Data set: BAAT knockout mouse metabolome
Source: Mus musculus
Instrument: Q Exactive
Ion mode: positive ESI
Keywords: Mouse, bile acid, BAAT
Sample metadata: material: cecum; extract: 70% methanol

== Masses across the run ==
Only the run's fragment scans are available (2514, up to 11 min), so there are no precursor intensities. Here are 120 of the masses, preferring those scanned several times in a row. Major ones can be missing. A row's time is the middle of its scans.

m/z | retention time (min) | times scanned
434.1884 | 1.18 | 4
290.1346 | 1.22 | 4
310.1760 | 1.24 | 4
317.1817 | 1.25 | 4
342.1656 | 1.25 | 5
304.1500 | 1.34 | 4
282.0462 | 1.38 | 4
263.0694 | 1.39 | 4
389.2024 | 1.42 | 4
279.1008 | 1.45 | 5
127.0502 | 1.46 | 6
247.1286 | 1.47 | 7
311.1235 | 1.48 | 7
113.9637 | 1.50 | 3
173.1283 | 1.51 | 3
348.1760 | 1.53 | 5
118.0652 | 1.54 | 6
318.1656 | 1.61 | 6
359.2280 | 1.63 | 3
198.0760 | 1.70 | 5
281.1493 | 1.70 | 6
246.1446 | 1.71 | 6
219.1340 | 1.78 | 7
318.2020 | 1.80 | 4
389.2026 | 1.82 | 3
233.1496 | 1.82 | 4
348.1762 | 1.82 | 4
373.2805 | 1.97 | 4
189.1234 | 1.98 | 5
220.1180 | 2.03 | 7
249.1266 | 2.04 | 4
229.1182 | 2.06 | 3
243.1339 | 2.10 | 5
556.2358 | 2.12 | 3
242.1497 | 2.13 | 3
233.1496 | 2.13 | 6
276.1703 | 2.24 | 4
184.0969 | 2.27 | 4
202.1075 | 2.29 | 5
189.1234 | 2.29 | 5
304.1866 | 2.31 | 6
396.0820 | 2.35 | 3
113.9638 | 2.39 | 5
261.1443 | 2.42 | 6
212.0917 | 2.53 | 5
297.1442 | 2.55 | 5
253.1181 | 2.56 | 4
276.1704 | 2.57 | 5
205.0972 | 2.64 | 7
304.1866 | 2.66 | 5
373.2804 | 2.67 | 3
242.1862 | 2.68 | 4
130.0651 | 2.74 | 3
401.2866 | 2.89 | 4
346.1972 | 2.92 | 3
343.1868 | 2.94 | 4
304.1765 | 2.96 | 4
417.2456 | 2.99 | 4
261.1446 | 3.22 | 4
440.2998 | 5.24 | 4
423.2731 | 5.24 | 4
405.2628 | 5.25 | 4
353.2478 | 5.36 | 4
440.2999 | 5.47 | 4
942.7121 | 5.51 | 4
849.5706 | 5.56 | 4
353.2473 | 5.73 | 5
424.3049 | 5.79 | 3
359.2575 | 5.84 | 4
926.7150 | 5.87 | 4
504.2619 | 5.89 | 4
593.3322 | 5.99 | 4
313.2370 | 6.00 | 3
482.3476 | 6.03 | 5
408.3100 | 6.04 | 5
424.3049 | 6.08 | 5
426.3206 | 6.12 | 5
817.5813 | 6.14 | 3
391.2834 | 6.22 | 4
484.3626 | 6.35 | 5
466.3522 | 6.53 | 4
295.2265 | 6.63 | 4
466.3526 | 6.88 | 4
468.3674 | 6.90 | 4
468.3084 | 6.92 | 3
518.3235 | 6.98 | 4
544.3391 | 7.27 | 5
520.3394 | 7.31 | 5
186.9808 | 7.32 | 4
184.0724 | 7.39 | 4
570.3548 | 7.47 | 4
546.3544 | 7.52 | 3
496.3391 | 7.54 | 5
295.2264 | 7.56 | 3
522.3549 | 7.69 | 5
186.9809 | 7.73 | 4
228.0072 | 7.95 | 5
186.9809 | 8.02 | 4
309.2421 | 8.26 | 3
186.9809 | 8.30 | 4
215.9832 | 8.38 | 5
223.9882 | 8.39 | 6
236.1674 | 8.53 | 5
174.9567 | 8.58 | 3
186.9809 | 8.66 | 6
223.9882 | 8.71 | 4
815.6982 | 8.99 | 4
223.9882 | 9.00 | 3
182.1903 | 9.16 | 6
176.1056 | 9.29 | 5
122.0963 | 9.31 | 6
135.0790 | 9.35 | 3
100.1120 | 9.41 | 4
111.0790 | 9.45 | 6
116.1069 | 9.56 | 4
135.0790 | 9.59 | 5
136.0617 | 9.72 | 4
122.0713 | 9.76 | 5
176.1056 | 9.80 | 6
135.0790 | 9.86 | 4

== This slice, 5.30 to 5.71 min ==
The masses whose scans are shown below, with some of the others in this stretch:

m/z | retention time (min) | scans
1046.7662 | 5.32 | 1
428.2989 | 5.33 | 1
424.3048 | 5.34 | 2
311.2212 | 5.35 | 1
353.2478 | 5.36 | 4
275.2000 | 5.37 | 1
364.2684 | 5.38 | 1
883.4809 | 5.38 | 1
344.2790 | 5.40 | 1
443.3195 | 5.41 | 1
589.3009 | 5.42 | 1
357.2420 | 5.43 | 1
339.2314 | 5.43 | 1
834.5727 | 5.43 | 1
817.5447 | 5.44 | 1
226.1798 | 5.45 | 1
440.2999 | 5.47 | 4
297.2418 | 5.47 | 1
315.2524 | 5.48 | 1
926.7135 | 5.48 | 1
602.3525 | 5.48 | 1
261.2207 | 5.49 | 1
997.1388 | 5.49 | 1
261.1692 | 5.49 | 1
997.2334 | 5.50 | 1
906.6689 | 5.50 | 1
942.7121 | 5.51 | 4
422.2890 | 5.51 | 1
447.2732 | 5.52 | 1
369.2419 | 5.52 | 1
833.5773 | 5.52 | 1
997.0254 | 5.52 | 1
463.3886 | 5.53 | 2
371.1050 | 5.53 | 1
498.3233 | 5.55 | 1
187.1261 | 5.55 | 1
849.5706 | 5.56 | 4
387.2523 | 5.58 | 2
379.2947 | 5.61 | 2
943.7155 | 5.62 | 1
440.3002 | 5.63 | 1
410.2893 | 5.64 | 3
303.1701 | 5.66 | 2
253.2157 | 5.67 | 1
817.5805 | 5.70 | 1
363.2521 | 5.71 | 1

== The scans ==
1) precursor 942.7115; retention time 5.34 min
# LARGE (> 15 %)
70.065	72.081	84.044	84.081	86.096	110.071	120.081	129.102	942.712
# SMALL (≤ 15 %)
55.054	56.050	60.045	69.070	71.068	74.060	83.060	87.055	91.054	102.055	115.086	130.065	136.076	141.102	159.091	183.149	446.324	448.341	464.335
Fragments with one fitting formula: 110.071 C5H8N3+, 86.096 C5H12N+, 84.081 C5H10N+, 72.081 C4H10N+, 70.065 C4H8N+.

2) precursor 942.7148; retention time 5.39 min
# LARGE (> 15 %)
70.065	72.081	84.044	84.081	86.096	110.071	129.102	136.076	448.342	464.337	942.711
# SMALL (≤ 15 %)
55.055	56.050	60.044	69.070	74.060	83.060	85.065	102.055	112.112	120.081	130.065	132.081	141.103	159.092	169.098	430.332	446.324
Fragments with one fitting formula: 129.102 C6H13N2O+, 110.071 C5H8N3+, 86.096 C5H12N+, 84.081 C5H10N+, 70.065 C4H8N+.

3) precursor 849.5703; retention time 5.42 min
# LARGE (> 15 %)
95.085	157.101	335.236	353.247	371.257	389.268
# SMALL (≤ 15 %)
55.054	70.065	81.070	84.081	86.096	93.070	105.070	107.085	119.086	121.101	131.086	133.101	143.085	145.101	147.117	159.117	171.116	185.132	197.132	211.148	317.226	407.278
Fragments with one fitting formula: 159.117 C12H15+, 157.101 C12H13+, 145.101 C11H13+, 95.085 C7H11+, 70.065 C4H8N+.

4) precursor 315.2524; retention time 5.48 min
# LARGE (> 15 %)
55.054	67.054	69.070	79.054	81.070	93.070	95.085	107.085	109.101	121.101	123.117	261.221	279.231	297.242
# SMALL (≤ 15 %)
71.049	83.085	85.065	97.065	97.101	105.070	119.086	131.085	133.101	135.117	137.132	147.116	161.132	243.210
Mass differences fit H2O to 297.242, 2 H2O to 279.231, 3 H2O to 261.221. Assigned product ions: 279.231 C18H31O2+, 95.085 C7H11+, 81.070 C6H9+, 67.054 C5H7+. Tentatively the lipid FA 18:1;O2 (C18H34O4, [M+H]+).

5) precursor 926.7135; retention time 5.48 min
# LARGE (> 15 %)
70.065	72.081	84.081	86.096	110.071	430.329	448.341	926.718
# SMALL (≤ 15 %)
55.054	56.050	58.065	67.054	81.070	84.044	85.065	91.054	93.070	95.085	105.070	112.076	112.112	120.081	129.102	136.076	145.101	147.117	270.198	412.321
Fragments with one fitting formula: 110.071 C5H8N3+, 86.096 C5H12N+, 84.081 C5H10N+, 72.081 C4H10N+, 70.065 C4H8N+.

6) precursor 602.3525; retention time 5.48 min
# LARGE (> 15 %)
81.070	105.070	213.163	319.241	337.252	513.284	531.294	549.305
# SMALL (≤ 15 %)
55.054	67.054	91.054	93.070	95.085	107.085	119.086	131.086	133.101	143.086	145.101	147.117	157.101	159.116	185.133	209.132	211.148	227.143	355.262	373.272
Fragment formulas: 549.305 C30H45O9+, 531.294 C30H43O8+, 513.284 C30H41O7+, 319.241 C24H31+, 213.163 C16H21+, 81.070 C6H9+. [M+NH4]+ of C30H48O11; a weak lead is choloyl-24-O-(beta-glucuronate), CC(CCC(=O)OC1OC(C(=O)O)C(O)C(O)C1O)C1CCC2C3C(O)CC4CC(O)CCC4(C)C3CC(O)C12C or something close to it. Class: Steroids and steroid derivatives.
Possible structures for C30H48O11 [M+NH4]+ (probability): choloyl-24-O-(beta-glucuronate), CC(CCC(=O)OC1OC(C(=O)O)C(O)C(O)C1O)C1CCC2C3C(O)CC4CC(O)CCC4(C)C3CC(O)C12C (0.16); Cholic acid glucuronide, CC(CCC(=O)O)C1CCC2C3C(O)CC4CC(OC5OC(C(=O)O)C(O)C(O)C5O)CCC4(C)C3CC(O)C12C (0.05); none of these (0.79)

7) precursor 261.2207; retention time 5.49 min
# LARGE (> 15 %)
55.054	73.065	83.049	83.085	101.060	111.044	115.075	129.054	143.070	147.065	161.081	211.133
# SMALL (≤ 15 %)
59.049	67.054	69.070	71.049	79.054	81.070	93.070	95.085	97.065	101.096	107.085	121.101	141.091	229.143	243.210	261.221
Tentative composition C18H29O+. Some main peaks are unassigned, so the spectrum may be mixed.

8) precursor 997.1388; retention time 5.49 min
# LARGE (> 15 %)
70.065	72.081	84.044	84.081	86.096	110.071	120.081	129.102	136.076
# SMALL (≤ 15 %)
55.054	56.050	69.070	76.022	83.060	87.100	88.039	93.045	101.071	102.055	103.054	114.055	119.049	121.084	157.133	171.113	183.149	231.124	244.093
Fragments with one fitting formula: 129.102 C6H13N2O+, 120.081 C8H10N+, 86.096 C5H12N+, 84.081 C5H10N+, 70.065 C4H8N+.

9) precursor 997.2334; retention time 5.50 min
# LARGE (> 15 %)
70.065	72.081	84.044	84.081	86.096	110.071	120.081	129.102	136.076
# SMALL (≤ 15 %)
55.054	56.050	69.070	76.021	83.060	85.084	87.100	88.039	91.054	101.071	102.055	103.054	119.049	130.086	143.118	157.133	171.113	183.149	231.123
Fragments with one fitting formula: 129.102 C6H13N2O+, 120.081 C8H10N+, 86.096 C5H12N+, 84.081 C5H10N+, 70.065 C4H8N+.

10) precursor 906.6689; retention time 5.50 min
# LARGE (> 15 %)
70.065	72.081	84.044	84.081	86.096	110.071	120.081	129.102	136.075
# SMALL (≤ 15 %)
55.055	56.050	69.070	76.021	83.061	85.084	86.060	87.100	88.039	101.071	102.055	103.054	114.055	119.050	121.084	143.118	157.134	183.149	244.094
Fragments with one fitting formula: 129.102 C6H13N2O+, 120.081 C8H10N+, 86.096 C5H12N+, 84.081 C5H10N+, 70.065 C4H8N+.

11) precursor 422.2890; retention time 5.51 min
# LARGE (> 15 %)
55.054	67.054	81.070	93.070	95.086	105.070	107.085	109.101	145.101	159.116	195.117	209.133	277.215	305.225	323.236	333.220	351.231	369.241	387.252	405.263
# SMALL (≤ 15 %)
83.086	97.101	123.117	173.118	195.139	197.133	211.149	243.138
Mass differences fit NH3 to 405.263, H2O + NH3 to 387.252. [M+NH4]+ of C24H36O5; a weak lead is 3a-7,12-diketo-cholanic-acid, CC(CCC(=O)O)C1CCC2C3C(=O)CC4CC(O)CCC4(C)C3CC(=O)C12C or something close to it. Class: Steroids and steroid derivatives.
Possible structures for C24H36O5 [M+NH4]+ (probability): 3a-7,12-diketo-cholanic-acid, CC(CCC(=O)O)C1CCC2C3C(=O)CC4CC(O)CCC4(C)C3CC(=O)C12C (0.31); 3alpha-Hydroxy-1,7-dioxo-5beta-cholan-24-oic Acid, CC(CCC(=O)O)C1CCC2C3C(=O)CC4CC(O)CC(=O)C4(C)C3CCC12C (0.05); CC(CCC(=O)O)C1CCC2C3CC(=O)C4CC(=O)CCC4(C)C3CC(O)C12C (0.03); none of these (0.61)

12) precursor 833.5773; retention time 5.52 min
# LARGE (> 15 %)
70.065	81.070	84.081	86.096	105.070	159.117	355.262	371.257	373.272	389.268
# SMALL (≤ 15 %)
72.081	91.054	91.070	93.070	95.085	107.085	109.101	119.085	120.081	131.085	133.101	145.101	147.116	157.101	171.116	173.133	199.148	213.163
Fragments with one fitting formula: 105.070 C8H9+, 86.096 C5H12N+, 84.081 C5H10N+, 81.070 C6H9+, 70.065 C4H8N+.

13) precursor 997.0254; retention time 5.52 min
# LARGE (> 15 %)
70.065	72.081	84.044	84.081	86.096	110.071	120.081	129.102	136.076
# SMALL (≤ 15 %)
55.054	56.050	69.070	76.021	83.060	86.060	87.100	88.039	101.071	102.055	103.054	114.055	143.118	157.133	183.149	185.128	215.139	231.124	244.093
Fragments with one fitting formula: 129.102 C6H13N2O+, 120.081 C8H10N+, 86.096 C5H12N+, 84.081 C5H10N+, 70.065 C4H8N+.

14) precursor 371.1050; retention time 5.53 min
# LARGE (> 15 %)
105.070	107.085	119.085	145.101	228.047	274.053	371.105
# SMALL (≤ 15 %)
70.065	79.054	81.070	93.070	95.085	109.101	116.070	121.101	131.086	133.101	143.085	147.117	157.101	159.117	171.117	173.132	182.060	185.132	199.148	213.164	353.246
Tentative composition C19H19N2O4S+.

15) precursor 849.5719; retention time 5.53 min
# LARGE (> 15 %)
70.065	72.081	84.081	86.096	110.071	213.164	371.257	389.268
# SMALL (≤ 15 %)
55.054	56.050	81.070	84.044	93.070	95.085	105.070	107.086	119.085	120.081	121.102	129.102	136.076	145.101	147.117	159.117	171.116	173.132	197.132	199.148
Fragments with one fitting formula: 110.071 C5H8N3+, 86.096 C5H12N+, 84.081 C5H10N+, 72.081 C4H10N+, 70.065 C4H8N+.

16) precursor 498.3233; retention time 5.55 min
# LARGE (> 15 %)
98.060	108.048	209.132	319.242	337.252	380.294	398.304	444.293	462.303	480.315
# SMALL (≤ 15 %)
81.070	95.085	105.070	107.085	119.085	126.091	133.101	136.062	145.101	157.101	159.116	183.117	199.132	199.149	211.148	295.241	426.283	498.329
Mass differences fit 2 H2O to 462.303, 3 H2O to 444.293. Fragment formulas: 462.303 C27H44NO3S+, 444.293 C27H42NO2S+, 380.294 C26H38NO+, 337.252 C24H33O+, 108.048 C3H10NOS+, 98.060 C5H8NO+. Tentatively CC(CCC(=O)NCCS(C)=O)C1CCC2C3C(O)CC4CC(O)CCC4(C)C3CC(O)C12C (C27H47NO5S, [M+H]+). Class: Steroids and steroid derivatives.
Possible structures for C27H47NO5S [M+H]+ (probability): CC(CCC(=O)NCCS(C)=O)C1CCC2C3C(O)CC4CC(O)CCC4(C)C3CC(O)C12C (0.59); none of these (0.41)

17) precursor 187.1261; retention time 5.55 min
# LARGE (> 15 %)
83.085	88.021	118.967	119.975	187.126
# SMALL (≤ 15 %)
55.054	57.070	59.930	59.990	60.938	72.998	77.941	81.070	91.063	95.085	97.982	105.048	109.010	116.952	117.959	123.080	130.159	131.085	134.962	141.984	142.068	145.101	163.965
[M+H]+ of C9H18N2S, probably 3-cyclohexyl-1,1-dimethylthiourea, CN(C)C(=S)NC1CCCCC1. Class: Thioureas.
Possible structures for C9H18N2S [M+H]+ (probability): 3-cyclohexyl-1,1-dimethylthiourea, CN(C)C(=S)NC1CCCCC1 (0.74); none of these (0.26)

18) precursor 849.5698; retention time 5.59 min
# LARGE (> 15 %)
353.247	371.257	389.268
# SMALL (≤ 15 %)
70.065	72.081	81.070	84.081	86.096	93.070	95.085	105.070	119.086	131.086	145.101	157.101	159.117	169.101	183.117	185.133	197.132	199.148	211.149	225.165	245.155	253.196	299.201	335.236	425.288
Fragments with one fitting formula: 157.101 C12H13+, 93.070 C7H9+, 86.096 C5H12N+, 84.081 C5H10N+, 70.065 C4H8N+.

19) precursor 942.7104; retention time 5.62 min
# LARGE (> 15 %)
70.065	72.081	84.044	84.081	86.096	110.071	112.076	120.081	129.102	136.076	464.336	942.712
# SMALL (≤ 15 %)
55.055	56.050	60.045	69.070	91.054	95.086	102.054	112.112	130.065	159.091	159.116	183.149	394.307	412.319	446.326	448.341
Fragments with one fitting formula: 110.071 C5H8N3+, 86.096 C5H12N+, 84.081 C5H10N+, 72.081 C4H10N+, 70.065 C4H8N+.

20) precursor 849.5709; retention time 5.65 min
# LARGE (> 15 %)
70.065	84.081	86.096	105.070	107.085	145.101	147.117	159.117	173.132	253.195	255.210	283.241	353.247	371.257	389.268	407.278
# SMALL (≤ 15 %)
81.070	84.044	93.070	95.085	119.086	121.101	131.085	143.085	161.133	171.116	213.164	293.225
Fragments with one fitting formula: 159.117 C12H15+, 145.101 C11H13+, 105.070 C8H9+, 84.081 C5H10N+, 70.065 C4H8N+.

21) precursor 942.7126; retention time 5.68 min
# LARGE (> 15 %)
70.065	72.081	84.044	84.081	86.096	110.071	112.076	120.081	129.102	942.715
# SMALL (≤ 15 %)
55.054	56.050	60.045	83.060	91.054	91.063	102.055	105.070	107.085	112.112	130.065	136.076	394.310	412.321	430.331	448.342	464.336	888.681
Fragments with one fitting formula: 110.071 C5H8N3+, 86.096 C5H12N+, 84.081 C5H10N+, 72.081 C4H10N+, 70.065 C4H8N+.

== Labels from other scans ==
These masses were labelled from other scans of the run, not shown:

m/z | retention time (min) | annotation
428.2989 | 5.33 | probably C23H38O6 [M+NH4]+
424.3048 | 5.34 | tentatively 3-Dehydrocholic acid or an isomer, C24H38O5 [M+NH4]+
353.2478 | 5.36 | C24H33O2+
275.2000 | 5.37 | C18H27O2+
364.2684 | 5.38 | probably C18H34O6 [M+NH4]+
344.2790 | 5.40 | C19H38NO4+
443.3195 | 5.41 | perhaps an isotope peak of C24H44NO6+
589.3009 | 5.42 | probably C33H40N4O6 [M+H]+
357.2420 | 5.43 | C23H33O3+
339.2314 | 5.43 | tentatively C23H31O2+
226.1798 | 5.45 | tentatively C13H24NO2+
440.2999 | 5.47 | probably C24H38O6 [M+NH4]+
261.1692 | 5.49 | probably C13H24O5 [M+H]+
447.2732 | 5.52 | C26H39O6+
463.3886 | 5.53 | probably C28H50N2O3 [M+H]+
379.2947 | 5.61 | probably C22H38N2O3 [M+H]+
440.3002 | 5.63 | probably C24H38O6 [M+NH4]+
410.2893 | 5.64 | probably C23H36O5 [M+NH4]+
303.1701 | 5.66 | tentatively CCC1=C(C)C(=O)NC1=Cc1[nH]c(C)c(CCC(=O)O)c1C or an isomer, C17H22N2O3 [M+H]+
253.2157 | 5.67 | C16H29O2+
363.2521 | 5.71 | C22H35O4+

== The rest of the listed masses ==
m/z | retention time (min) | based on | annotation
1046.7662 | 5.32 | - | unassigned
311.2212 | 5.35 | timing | probably [M+H-2H2O]+ of the molecule that gives 364.2684 (C18H34O6)
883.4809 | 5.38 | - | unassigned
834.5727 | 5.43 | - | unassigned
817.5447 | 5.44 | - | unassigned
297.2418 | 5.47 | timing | probably [M+H-H2O]+ of the molecule that gives 315.2524 (tentatively FA 18:1;O2)
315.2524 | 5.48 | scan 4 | tentatively FA 18:1;O2, C18H34O4 [M+H]+
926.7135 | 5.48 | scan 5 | unassigned
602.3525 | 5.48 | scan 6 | tentatively choloyl-24-O-(beta-glucuronate) or an isomer, C30H48O11 [M+NH4]+
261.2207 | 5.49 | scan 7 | tentatively C18H29O+ (the spectrum may be mixed)
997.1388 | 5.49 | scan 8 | unassigned
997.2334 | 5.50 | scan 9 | unassigned
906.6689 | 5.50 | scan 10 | unassigned
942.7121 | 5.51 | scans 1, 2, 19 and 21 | unassigned
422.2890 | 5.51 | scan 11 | tentatively 3a-7,12-diketo-cholanic-acid or an isomer, C24H36O5 [M+NH4]+
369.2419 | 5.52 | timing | probably [M+H-2H2O]+ of the molecule that gives 422.2890 (tentatively 3a-7,12-diketo-cholanic-acid or an isomer)
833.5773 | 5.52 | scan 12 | unassigned
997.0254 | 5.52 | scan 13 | unassigned
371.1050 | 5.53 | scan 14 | tentatively C19H19N2O4S+
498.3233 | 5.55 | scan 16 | tentatively CC(CCC(=O)NCCS(C)=O)C1CCC2C3C(O)CC4CC(O)CCC4(C)C3CC(O)C12C, C27H47NO5S [M+H]+
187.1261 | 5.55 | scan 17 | likely 3-cyclohexyl-1,1-dimethylthiourea, C9H18N2S [M+H]+
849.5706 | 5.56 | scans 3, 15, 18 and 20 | unassigned
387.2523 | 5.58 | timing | probably [M+H-H2O]+ of the molecule that gives 422.2890 (tentatively 3a-7,12-diketo-cholanic-acid or an isomer)
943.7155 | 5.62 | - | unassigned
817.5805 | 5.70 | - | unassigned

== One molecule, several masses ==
- At 5.38 min, 2 masses probably come from one molecule, C18H34O6: 364.2684 [M+NH4]+ and 311.2212 [M+H-2H2O]+.
- At 5.48 min, 2 masses probably come from one molecule, tentatively FA 18:1;O2 (C18H34O4): 315.2524 [M+H]+ and 297.2418 [M+H-H2O]+.
- At 5.51 min, 3 masses probably come from one molecule, tentatively 3a-7,12-diketo-cholanic-acid or an isomer (C24H36O5): 422.2890 [M+NH4]+, 387.2523 [M+H-H2O]+ and 369.2419 [M+H-2H2O]+.